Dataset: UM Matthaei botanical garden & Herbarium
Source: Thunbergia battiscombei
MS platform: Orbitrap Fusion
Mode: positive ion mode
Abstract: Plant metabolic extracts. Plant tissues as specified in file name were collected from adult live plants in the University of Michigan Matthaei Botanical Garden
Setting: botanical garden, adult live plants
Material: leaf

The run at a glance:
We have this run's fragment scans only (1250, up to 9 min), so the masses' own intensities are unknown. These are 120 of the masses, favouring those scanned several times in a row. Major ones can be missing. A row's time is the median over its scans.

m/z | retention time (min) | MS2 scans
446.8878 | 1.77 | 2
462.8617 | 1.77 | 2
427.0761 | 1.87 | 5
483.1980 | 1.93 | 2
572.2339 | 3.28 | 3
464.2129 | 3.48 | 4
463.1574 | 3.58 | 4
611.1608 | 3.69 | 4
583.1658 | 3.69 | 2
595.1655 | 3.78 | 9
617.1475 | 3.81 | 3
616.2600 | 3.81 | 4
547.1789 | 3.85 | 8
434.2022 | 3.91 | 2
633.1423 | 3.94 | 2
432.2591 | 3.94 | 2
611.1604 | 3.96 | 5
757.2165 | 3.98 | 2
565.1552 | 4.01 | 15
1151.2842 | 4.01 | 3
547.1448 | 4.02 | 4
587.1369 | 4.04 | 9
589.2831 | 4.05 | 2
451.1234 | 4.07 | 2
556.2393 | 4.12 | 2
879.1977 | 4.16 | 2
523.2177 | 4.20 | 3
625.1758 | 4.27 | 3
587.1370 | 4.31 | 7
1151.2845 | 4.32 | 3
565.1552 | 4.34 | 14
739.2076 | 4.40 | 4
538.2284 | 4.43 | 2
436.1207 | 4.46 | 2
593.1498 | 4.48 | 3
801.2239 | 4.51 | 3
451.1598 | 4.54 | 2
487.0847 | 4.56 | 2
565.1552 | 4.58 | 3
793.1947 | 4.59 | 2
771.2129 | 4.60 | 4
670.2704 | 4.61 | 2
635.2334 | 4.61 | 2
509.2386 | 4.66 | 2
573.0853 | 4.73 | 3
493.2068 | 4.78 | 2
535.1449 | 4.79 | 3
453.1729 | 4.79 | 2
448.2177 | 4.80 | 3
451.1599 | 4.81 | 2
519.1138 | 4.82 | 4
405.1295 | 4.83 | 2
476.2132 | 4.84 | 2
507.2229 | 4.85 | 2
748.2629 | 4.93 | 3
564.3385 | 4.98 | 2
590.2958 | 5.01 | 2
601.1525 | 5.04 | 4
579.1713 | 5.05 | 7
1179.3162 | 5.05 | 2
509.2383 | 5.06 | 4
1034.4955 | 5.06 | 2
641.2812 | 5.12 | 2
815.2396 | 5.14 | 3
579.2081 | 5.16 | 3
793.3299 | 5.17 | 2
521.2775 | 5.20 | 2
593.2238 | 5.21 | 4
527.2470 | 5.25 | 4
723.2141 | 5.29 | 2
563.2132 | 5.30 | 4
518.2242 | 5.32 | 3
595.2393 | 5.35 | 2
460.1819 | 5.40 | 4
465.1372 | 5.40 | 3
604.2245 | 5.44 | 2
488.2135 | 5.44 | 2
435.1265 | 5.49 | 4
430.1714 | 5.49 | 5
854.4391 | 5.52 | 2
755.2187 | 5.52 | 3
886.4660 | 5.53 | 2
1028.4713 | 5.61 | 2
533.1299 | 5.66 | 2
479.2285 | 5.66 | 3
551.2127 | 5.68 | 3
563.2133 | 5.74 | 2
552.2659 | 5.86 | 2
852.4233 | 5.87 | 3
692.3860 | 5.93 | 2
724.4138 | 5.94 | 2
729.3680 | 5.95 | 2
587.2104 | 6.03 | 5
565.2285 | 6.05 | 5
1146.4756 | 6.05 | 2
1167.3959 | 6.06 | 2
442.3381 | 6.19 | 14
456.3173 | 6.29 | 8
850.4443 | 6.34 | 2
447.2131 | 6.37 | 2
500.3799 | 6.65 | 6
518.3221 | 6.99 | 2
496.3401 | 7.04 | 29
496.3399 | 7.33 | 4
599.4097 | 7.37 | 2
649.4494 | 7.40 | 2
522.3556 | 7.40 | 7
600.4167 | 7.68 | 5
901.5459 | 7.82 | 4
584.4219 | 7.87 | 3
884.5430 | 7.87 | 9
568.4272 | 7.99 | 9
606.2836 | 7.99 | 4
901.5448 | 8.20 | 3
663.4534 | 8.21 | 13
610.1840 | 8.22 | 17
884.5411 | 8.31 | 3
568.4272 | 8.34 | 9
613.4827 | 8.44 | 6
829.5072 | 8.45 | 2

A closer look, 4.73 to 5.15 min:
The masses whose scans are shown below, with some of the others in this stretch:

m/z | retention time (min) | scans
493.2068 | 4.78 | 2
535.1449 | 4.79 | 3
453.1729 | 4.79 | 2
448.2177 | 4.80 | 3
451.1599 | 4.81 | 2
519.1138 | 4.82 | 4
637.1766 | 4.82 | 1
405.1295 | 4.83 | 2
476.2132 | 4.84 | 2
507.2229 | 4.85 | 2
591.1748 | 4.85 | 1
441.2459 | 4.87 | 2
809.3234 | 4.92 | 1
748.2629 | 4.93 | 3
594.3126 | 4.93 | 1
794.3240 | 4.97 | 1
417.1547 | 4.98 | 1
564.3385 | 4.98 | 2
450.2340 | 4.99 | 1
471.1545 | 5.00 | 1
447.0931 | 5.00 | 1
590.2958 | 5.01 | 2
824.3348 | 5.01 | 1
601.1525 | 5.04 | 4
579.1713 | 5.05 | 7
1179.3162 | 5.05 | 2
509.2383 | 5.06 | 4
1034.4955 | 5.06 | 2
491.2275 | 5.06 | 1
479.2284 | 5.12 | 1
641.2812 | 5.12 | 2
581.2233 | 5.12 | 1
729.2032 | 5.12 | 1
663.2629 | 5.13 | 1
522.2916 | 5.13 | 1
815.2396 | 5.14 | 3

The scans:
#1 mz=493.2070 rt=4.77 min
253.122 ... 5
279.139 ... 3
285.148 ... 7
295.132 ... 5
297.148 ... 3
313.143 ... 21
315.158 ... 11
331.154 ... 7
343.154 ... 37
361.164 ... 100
Composition C25H33O10+; not identified further. Estimated probability 0.98.
Peaks: 253.122 C17H17O2+; 285.148 C18H21O3+; 295.132 C19H19O3+; 313.143 C19H21O4+; 315.158 C19H23O4+; 331.154 C19H23O5+; 343.154 C20H23O5+; 361.164 C20H25O6+

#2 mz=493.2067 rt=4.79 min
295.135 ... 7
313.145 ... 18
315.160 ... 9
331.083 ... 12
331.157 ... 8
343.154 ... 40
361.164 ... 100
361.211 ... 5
C25H33O10+; most likely C25H32O10 as [M+H]+. No structure assigned. Estimated probability 0.73.
Peaks: 315.160 C19H23O4+; 343.154 C20H23O5+; 361.164 C20H25O6+

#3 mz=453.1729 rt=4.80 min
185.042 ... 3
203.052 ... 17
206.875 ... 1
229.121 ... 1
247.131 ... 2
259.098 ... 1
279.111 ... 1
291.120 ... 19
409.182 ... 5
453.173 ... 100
C20H30NaO10+; most likely C20H30O10 as [M+Na]+. No structure assigned. Estimated probability 0.97.
Peaks: 185.042 C6H10NaO5+; 203.052 C6H12NaO6+; 247.131 C13H20NaO3+; 291.120 C14H20NaO5+; 453.173 C20H30NaO10+ precursor

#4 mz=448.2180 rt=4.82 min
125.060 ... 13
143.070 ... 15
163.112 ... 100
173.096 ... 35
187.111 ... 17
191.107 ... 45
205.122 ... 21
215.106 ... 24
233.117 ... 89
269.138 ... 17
Elutes with scan 3, and together they fit one molecule, C20H30O10, as [M+Na]+ there and [M+NH4]+ here. The ion is then C20H34NO10+.
Structure candidates for C20H30O10 [M+NH4]+, most likely first: CC(C=CC(=O)O)=CC=CCC(OC1OC(CO)C(O)C(O)C1O)C(C)CC(=O)O: 0.41; something else: 0.59
Peaks: 125.060 C7H9O2+; 143.070 C7H11O3+; 163.112 C11H15O+; 173.096 C12H13O+; 187.111 C13H15O+; 191.107 C12H15O2+; 205.122 C13H17O2+; 215.106 C14H15O2+; 233.117 C14H17O3+; 269.138 C14H21O5+

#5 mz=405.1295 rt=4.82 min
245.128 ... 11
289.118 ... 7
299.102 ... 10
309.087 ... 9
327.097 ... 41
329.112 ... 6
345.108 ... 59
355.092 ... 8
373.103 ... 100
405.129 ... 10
C19H21N2O8+; most likely C19H20N2O8 as [M+H]+. No structure assigned. Estimated probability 0.86.
Peaks: 245.128 C14H17N2O2+; 289.118 C15H17N2O4+; 299.102 C16H15N2O4+; 309.087 C17H13N2O4+; 327.097 C17H15N2O5+ loss of C2H6O3; 345.108 C17H17N2O6+ loss of C2H4O2; 355.092 C18H15N2O6+; 373.103 C18H17N2O7+ loss of CH4O; 405.129 C19H21N2O8+ precursor

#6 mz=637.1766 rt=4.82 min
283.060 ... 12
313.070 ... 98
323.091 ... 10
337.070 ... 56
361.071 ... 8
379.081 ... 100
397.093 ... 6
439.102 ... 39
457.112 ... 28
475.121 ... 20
C29H33O16+; most likely C29H32O16 as [M+H]+. No structure assigned. Estimated probability 0.94. Likely class: Flavonoids.
Peaks: 283.060 C16H11O5+; 313.070 C17H13O6+; 323.091 C19H15O5+; 337.070 C19H13O6+; 379.081 C21H15O7+; 397.093 C21H17O8+; 439.102 C23H19O9+; 457.112 C23H21O10+

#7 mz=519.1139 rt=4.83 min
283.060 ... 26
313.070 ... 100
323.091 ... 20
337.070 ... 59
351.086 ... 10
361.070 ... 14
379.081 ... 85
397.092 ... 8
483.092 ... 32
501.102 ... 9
C24H23O13+; most likely C24H22O13 as [M+H]+. No structure assigned. Estimated probability 0.98.
Peaks: 283.060 C16H11O5+; 313.070 C17H13O6+; 323.091 C19H15O5+; 337.070 C19H13O6+; 351.086 C20H15O6+; 361.070 C21H13O6+; 379.081 C21H15O7+; 397.092 C21H17O8+; 483.092 C24H19O11+ loss of 2 H2O; 501.102 C24H21O12+ loss of H2O

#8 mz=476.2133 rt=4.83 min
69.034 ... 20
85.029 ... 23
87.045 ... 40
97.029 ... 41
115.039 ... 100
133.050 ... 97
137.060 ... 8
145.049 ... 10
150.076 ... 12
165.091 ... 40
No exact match. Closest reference: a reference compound, CC(C)=CCc1cc(OC2OC(COC3OCC(O)(CO)C3O)C(O)C(O)C2O)ccc1O ([M+NH4]+ 490.2283), shifted by -14.0157 (-CH2). Ion C21H34NO11+, neutral C21H30O11. Likely change: one CH2 fewer (demethylated form or lower homolog). Treat the relationship as a lead only.
Peaks: 69.034 C4H5O+; 85.029 C4H5O2+; 87.045 C4H7O2+; 97.029 C5H5O2+; 115.039 C5H7O3+; 133.050 C5H9O4+; 145.049 C6H9O4+; 150.076 C5H12NO4+; 165.091 C10H13O2+

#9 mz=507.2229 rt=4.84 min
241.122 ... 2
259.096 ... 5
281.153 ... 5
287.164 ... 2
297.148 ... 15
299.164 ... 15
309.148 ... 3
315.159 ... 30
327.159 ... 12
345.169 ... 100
Composition C26H35O10+; not identified further. Estimated probability 0.98.
Peaks: 259.096 C15H15O4+; 281.153 C19H21O2+; 297.148 C19H21O3+; 299.164 C19H23O3+; 315.159 C19H23O4+; 327.159 C20H23O4+; 345.169 C20H25O5+

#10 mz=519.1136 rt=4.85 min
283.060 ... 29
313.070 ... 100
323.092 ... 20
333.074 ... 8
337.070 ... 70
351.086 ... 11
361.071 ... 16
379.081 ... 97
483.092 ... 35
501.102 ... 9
C24H23O13+; most likely C24H22O13 as [M+H]+. No structure assigned. Estimated probability 0.98. Likely class: Flavonoids.
Structure candidates for C24H22O13 [M+H]+, most likely first: O=C(O)CC(=O)OCC1OC(c2c(O)cc(O)c3c(=O)cc(-c4ccc(O)cc4)oc23)C(O)C(O)C1O: 0.11; O=C(O)CC(=O)OCC1OC(c2c(O)cc3oc(-c4ccc(O)cc4)cc(=O)c3c2O)C(O)C(O)C1O (in silico): 0.09; something else: 0.80
Peaks: 283.060 C16H11O5+; 313.070 C17H13O6+; 323.092 C19H15O5+; 337.070 C19H13O6+; 351.086 C20H15O6+; 361.071 C21H13O6+; 379.081 C21H15O7+; 483.092 C24H19O11+ loss of 2 H2O; 501.102 C24H21O12+ loss of H2O

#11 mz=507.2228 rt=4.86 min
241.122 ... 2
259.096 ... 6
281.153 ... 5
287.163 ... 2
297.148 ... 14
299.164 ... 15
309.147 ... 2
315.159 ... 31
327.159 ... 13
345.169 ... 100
C26H35O10+; most likely C26H34O10 as [M+H]+. No structure assigned. Estimated probability 0.83.
Peaks: 259.096 C15H15O4+; 281.153 C19H21O2+; 297.148 C19H21O3+; 299.164 C19H23O3+; 315.159 C19H23O4+; 327.159 C20H23O4+; 345.169 C20H25O5+

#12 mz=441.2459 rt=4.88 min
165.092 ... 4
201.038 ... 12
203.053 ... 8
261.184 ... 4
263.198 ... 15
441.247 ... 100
C21H38NaO8+; most likely C21H38O8 as [M+Na]+. No structure assigned. Estimated probability 0.99.
Peaks: 165.092 C10H13O2+; 201.038 C6H10NaO6+; 203.053 C6H12NaO6+; 263.198 C15H28NaO2+; 441.247 C21H38NaO8+ precursor

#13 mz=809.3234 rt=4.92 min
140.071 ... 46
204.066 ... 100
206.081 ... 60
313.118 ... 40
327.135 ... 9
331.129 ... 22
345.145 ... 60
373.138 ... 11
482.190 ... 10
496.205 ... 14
Best ion formula, uncertain: C39H53O18+. Another ion of the same compound would help confirm this. Some main peaks are unassigned, so the spectrum may be mixed.

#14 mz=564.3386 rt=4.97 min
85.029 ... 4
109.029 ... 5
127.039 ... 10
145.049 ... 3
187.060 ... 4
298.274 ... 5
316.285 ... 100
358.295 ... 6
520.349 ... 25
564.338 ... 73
Best ion formula, uncertain: C27H50NO11+. Estimated probability 0.57.
Peaks: 109.029 C6H5O2+; 127.039 C6H7O3+; 187.060 C8H11O5+; 298.274 C18H36NO2+; 316.285 C18H38NO3+; 358.295 C20H40NO4+; 520.349 C26H50NO9+ loss of CO2; 564.338 C27H50NO11+ precursor

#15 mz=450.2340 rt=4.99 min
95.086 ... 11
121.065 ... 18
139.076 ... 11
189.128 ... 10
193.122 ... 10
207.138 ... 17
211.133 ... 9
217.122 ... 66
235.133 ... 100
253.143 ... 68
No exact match. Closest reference: Atractyloside A, CC(C)(OC1OC(CO)C(O)C(O)C1O)C1CCC(O)(CO)C2CC(=O)C(C)(O)C2C1 ([M+NH4]+ 466.2647), shifted by -16.0313 (-CH4). Ion C20H36NO10+, neutral C20H32O10. The formula is firmer than the structure.
Peaks: 95.086 C7H11+; 121.065 C8H9O+; 189.128 C13H17O+; 207.138 C13H19O2+; 217.122 C14H17O2+; 235.133 C14H19O3+; 253.143 C14H21O4+

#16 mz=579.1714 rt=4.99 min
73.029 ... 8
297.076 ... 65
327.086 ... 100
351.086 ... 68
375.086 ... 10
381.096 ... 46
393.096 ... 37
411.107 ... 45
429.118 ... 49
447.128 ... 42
Level 3: related to the [M+H]+ ion of Anomaloflavone, COc1ccc(-c2cc(=O)c3c(O)c(C4OC(CO)C(O)C(OC5OC(CO)C(O)C(O)C5O)C4O)c(O)cc3o2)cc1, with -CH2O (-30.0106 Da). Likely C27H30O14, observed as [M+H]+.
Peaks: 73.029 C3H5O2+; 297.076 C17H13O5+; 327.086 C18H15O6+; 351.086 C20H15O6+; 381.096 C21H17O7+; 411.107 C22H19O8+; 429.118 C22H21O9+; 447.128 C22H23O10+

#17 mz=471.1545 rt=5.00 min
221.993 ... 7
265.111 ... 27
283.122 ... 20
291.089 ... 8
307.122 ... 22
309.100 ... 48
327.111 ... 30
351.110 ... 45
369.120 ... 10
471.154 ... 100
Losses from the precursor: C6H10O5 to 309.100. Formula candidates: C19H27N4O8S+, score 0.15. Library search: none.

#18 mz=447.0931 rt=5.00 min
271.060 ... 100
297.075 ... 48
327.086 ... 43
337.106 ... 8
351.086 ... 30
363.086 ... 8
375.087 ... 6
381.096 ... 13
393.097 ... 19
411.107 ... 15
C21H19O11+; most likely C21H18O11 as [M+H]+. No structure assigned. Estimated probability 0.77.
Structure candidates for C21H18O11 [M+H]+, most likely first: baicalin, O=C(O)C1OC(Oc2cc3oc(-c4ccccc4)cc(=O)c3c(O)c2O)C(O)C(O)C1O: 0.09; apigenin-7-O-glucuronide, O=C(O)C1OC(Oc2cc(O)c3c(=O)cc(-c4ccc(O)cc4)oc3c2)C(O)C(O)C1O: 0.07; something else: 0.84
Peaks: 271.060 C15H11O5+; 297.075 C17H13O5+; 327.086 C18H15O6+; 351.086 C20H15O6+ loss of CH4O5

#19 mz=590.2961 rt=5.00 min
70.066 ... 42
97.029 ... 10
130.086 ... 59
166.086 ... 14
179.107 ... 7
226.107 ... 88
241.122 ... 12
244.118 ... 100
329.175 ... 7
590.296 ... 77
Best ion formula, uncertain: C31H44NO10+. Estimated probability 0.53.
Peaks: 70.066 C4H8N+; 97.029 C5H5O2+; 130.086 C6H12NO2+; 166.086 C9H12NO2+; 179.107 C11H15O2+; 226.107 C11H16NO4+; 241.122 C16H17O2+; 244.118 C11H18NO5+; 329.175 C20H25O4+; 590.296 C31H44NO10+ precursor

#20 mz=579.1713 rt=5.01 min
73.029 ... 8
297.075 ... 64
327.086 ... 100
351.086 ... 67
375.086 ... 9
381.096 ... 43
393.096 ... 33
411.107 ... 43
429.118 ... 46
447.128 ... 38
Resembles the [M+H]+ spectrum of Anomaloflavone (COc1ccc(-c2cc(=O)c3c(O)c(C4OC(CO)C(O)C(OC5OC(CO)C(O)C(O)C5O)C4O)c(O)cc3o2)cc1, m/z 609.1814); the precursor differs by -CH2O. Ion C27H31O14+, neutral C27H30O14.
Peaks: 73.029 C3H5O2+; 297.075 C17H13O5+; 327.086 C18H15O6+; 351.086 C20H15O6+; 381.096 C21H17O7+; 411.107 C22H19O8+; 429.118 C22H21O9+; 447.128 C22H23O10+

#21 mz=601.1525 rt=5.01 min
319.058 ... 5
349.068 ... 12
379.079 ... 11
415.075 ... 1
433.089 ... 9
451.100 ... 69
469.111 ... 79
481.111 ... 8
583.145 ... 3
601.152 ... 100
Elutes with scan 16, and together they fit one molecule, C27H30O14, as [M+H]+ there and [M+Na]+ here. [M+Na]+ of C27H30O14; a weak lead is Swertisin 2''-O-arabinoside, COc1cc2oc(-c3ccc(O)cc3)cc(=O)c2c(O)c1C1OC(CO)C(O)C(O)C1OC1OCC(O)C(O)C1O or something close to it. Estimated probability 0.51. Likely class: Flavonoids.
Peaks: 319.058 C17H12NaO5+; 349.068 C18H14NaO6+; 379.079 C19H16NaO7+; 433.089 C22H18NaO8+; 451.100 C22H20NaO9+; 469.111 C22H22NaO10+; 481.111 C23H22NaO10+; 601.152 C27H30NaO14+ precursor

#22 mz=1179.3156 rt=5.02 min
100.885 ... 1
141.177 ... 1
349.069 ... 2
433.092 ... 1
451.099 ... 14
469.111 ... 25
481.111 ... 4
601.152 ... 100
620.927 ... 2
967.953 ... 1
Comes out with scan 21, and the two masses fit one molecule, C27H30O14, as [M+Na]+ there and [2M+Na]+ here. So this ion is probably C54H60NaO28+.

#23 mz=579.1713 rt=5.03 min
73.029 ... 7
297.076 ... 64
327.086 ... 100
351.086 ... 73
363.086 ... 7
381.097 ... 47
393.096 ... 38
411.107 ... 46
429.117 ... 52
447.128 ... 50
Appears at about the same time as scan 21, and together they fit one molecule, C27H30O14, as [M+Na]+ there and [M+H]+ here. So this ion is probably C27H31O14+.
Peaks: 73.029 C3H5O2+; 297.076 C17H13O5+; 327.086 C18H15O6+; 351.086 C20H15O6+; 381.097 C21H17O7+; 411.107 C22H19O8+; 429.117 C22H21O9+; 447.128 C22H23O10+

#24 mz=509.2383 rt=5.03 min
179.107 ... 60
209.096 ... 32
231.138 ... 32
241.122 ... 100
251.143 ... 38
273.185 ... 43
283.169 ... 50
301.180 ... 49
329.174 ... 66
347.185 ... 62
Composition C26H37O10+; not identified further. Estimated probability 0.98.
Peaks: 179.107 C11H15O2+; 209.096 C15H13O+; 231.138 C15H19O2+; 241.122 C16H17O2+; 251.143 C18H19O+; 273.185 C18H25O2+; 283.169 C19H23O2+; 301.180 C19H25O3+; 329.174 C20H25O4+; 347.185 C20H27O5+

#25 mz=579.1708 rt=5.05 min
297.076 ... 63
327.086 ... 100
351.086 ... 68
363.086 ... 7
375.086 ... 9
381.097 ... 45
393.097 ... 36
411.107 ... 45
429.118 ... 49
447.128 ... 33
Elutes with scan 21, and together they fit one molecule, C27H30O14, as [M+Na]+ there and [M+H]+ here. The ion is then C27H31O14+.
Peaks: 297.076 C17H13O5+; 327.086 C18H15O6+; 351.086 C20H15O6+; 381.097 C21H17O7+; 411.107 C22H19O8+; 429.118 C22H21O9+; 447.128 C22H23O10+

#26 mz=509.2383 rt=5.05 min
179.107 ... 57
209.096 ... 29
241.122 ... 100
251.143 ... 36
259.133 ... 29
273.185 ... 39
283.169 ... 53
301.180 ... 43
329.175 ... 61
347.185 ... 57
Composition C26H37O10+; not identified further. Estimated probability 0.98.
Peaks: 179.107 C11H15O2+; 209.096 C15H13O+; 241.122 C16H17O2+; 251.143 C18H19O+; 259.133 C16H19O3+; 273.185 C18H25O2+; 283.169 C19H23O2+; 301.180 C19H25O3+; 329.175 C20H25O4+; 347.185 C20H27O5+

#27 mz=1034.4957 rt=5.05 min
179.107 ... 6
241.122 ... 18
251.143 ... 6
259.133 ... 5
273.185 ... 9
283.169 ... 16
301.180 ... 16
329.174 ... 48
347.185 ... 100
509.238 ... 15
Best ion formula, uncertain: C54H68N9O12+. Another ion of the same compound would help confirm this. Estimated probability 0.73.
Peaks: 179.107 C11H15O2+; 241.122 C16H17O2+; 251.143 C18H19O+; 259.133 C16H19O3+; 273.185 C18H25O2+; 283.169 C19H23O2+; 301.180 C19H25O3+; 329.174 C20H25O4+; 347.185 C20H27O5+

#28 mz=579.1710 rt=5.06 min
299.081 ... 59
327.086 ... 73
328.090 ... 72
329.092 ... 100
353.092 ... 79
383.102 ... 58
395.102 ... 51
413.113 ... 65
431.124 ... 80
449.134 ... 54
Appears at about the same time as scan 21, and together they fit one molecule, C27H30O14, as [M+Na]+ there and [M+H]+ here. The ion is then C27H31O14+.

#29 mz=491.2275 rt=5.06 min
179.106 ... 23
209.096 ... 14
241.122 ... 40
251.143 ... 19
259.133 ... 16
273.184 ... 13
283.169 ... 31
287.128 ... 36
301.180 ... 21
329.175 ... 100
Best ion formula, uncertain: C26H35O9+. Estimated probability 0.87.
Peaks: 179.106 C11H15O2+; 209.096 C15H13O+; 241.122 C16H17O2+; 251.143 C18H19O+; 259.133 C16H19O3+; 273.184 C18H25O2+; 283.169 C19H23O2+; 287.128 C17H19O4+; 301.180 C19H25O3+; 329.175 C20H25O4+

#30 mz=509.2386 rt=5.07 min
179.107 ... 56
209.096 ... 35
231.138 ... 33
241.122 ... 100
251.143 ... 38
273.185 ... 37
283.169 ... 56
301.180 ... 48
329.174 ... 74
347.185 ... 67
Composition C26H37O10+; not identified further. Estimated probability 0.98.
Peaks: 179.107 C11H15O2+; 209.096 C15H13O+; 231.138 C15H19O2+; 241.122 C16H17O2+; 251.143 C18H19O+; 273.185 C18H25O2+; 283.169 C19H23O2+; 301.180 C19H25O3+; 329.174 C20H25O4+; 347.185 C20H27O5+

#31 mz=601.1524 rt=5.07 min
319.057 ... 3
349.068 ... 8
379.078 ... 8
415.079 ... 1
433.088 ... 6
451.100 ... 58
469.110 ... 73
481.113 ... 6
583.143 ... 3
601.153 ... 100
Appears at about the same time as scan 16, and the two masses fit one molecule, C27H30O14, as [M+H]+ there and [M+Na]+ here. So this ion is probably C27H30NaO14+.
Peaks: 319.057 C17H12NaO5+; 349.068 C18H14NaO6+; 379.078 C19H16NaO7+; 433.088 C22H18NaO8+; 451.100 C22H20NaO9+; 469.110 C22H22NaO10+; 481.113 C25H21O10+; 583.143 C27H28NaO13+ loss of H2O; 601.153 C27H30NaO14+ precursor

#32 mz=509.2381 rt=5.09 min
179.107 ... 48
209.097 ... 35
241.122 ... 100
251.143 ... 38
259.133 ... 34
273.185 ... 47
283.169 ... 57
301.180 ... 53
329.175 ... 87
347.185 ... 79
Composition C26H37O10+; not identified further. Estimated probability 0.98.
Peaks: 179.107 C11H15O2+; 209.097 C15H13O+; 241.122 C16H17O2+; 251.143 C18H19O+; 259.133 C16H19O3+; 273.185 C18H25O2+; 283.169 C19H23O2+; 301.180 C19H25O3+; 329.175 C20H25O4+; 347.185 C20H27O5+

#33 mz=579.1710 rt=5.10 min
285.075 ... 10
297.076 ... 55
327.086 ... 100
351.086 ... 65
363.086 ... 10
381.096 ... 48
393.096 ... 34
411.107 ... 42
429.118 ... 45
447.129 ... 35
Comes out with scan 21, and the two masses fit one molecule, C27H30O14, as [M+Na]+ there and [M+H]+ here. So this ion is probably C27H31O14+.
Peaks: 285.075 C16H13O5+; 297.076 C17H13O5+; 327.086 C18H15O6+; 351.086 C20H15O6+; 381.096 C21H17O7+; 411.107 C22H19O8+; 429.118 C22H21O9+; 447.129 C22H23O10+

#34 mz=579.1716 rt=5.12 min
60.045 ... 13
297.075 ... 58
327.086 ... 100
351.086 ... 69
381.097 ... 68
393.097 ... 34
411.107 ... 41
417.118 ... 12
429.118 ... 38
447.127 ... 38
Elutes with scan 21, and together they fit one molecule, C27H30O14, as [M+Na]+ there and [M+H]+ here. The ion is then C27H31O14+.
Peaks: 297.075 C17H13O5+; 327.086 C18H15O6+; 351.086 C20H15O6+; 381.097 C21H17O7+; 411.107 C22H19O8+; 417.118 C21H21O9+; 429.118 C22H21O9+

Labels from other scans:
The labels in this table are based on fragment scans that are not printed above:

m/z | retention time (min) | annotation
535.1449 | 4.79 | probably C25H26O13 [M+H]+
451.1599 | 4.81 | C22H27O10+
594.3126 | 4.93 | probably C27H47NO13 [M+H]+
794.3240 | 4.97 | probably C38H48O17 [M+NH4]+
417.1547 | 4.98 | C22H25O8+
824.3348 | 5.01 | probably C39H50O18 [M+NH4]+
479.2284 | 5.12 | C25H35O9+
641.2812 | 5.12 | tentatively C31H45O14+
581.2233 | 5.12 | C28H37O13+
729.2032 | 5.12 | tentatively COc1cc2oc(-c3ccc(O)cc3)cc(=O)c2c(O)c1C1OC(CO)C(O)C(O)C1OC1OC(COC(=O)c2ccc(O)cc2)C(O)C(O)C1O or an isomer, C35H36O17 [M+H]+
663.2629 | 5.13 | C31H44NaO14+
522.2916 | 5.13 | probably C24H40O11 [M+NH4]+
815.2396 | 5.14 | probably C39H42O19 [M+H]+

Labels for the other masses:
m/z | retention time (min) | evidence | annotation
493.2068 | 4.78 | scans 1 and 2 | probably C25H32O10 [M+H]+
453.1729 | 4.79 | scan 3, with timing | probably [M+Na]+ of the molecule that gives 448.2177 (C20H30O10)
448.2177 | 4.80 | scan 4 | probably C20H30O10 [M+NH4]+
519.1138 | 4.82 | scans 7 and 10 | probably C24H22O13 [M+H]+
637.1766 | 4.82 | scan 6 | probably C29H32O16 [M+H]+
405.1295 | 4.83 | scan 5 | probably C19H20N2O8 [M+H]+
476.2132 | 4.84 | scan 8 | probably C21H30O11 [M+NH4]+
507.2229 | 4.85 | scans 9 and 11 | probably C26H34O10 [M+H]+
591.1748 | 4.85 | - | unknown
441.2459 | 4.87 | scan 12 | probably C21H38O8 [M+Na]+
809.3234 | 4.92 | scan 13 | tentatively C39H53O18+ (the spectrum may be mixed)
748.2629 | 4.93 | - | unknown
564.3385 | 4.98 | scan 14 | tentatively C27H50NO11+
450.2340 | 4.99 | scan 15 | probably C20H32O10 [M+NH4]+
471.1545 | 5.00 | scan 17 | unknown
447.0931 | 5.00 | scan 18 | probably C21H18O11 [M+H]+
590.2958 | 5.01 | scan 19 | tentatively C31H44NO10+
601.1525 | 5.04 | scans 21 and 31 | tentatively Swertisin 2''-O-arabinoside or an isomer, C27H30O14 [M+Na]+
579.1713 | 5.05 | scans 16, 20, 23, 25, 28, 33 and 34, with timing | probably [M+H]+ of the molecule that gives 601.1525 (tentatively Swertisin 2''-O-arabinoside or an isomer)
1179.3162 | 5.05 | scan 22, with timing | probably [2M+Na]+ of the molecule that gives 601.1525 (tentatively Swertisin 2''-O-arabinoside or an isomer)
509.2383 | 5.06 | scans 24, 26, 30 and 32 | C26H37O10+
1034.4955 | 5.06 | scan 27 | tentatively C54H68N9O12+
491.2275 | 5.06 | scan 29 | tentatively C26H35O9+

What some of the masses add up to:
- At 4.80 min, 2 masses probably come from one molecule, C20H30O10: 448.2177 [M+NH4]+ and 453.1729 [M+Na]+.
- At 5.04 min, 3 masses probably come from one molecule, tentatively Swertisin 2''-O-arabinoside or an isomer (C27H30O14): 601.1525 [M+Na]+, 579.1713 [M+H]+ and 1179.3162 [2M+Na]+.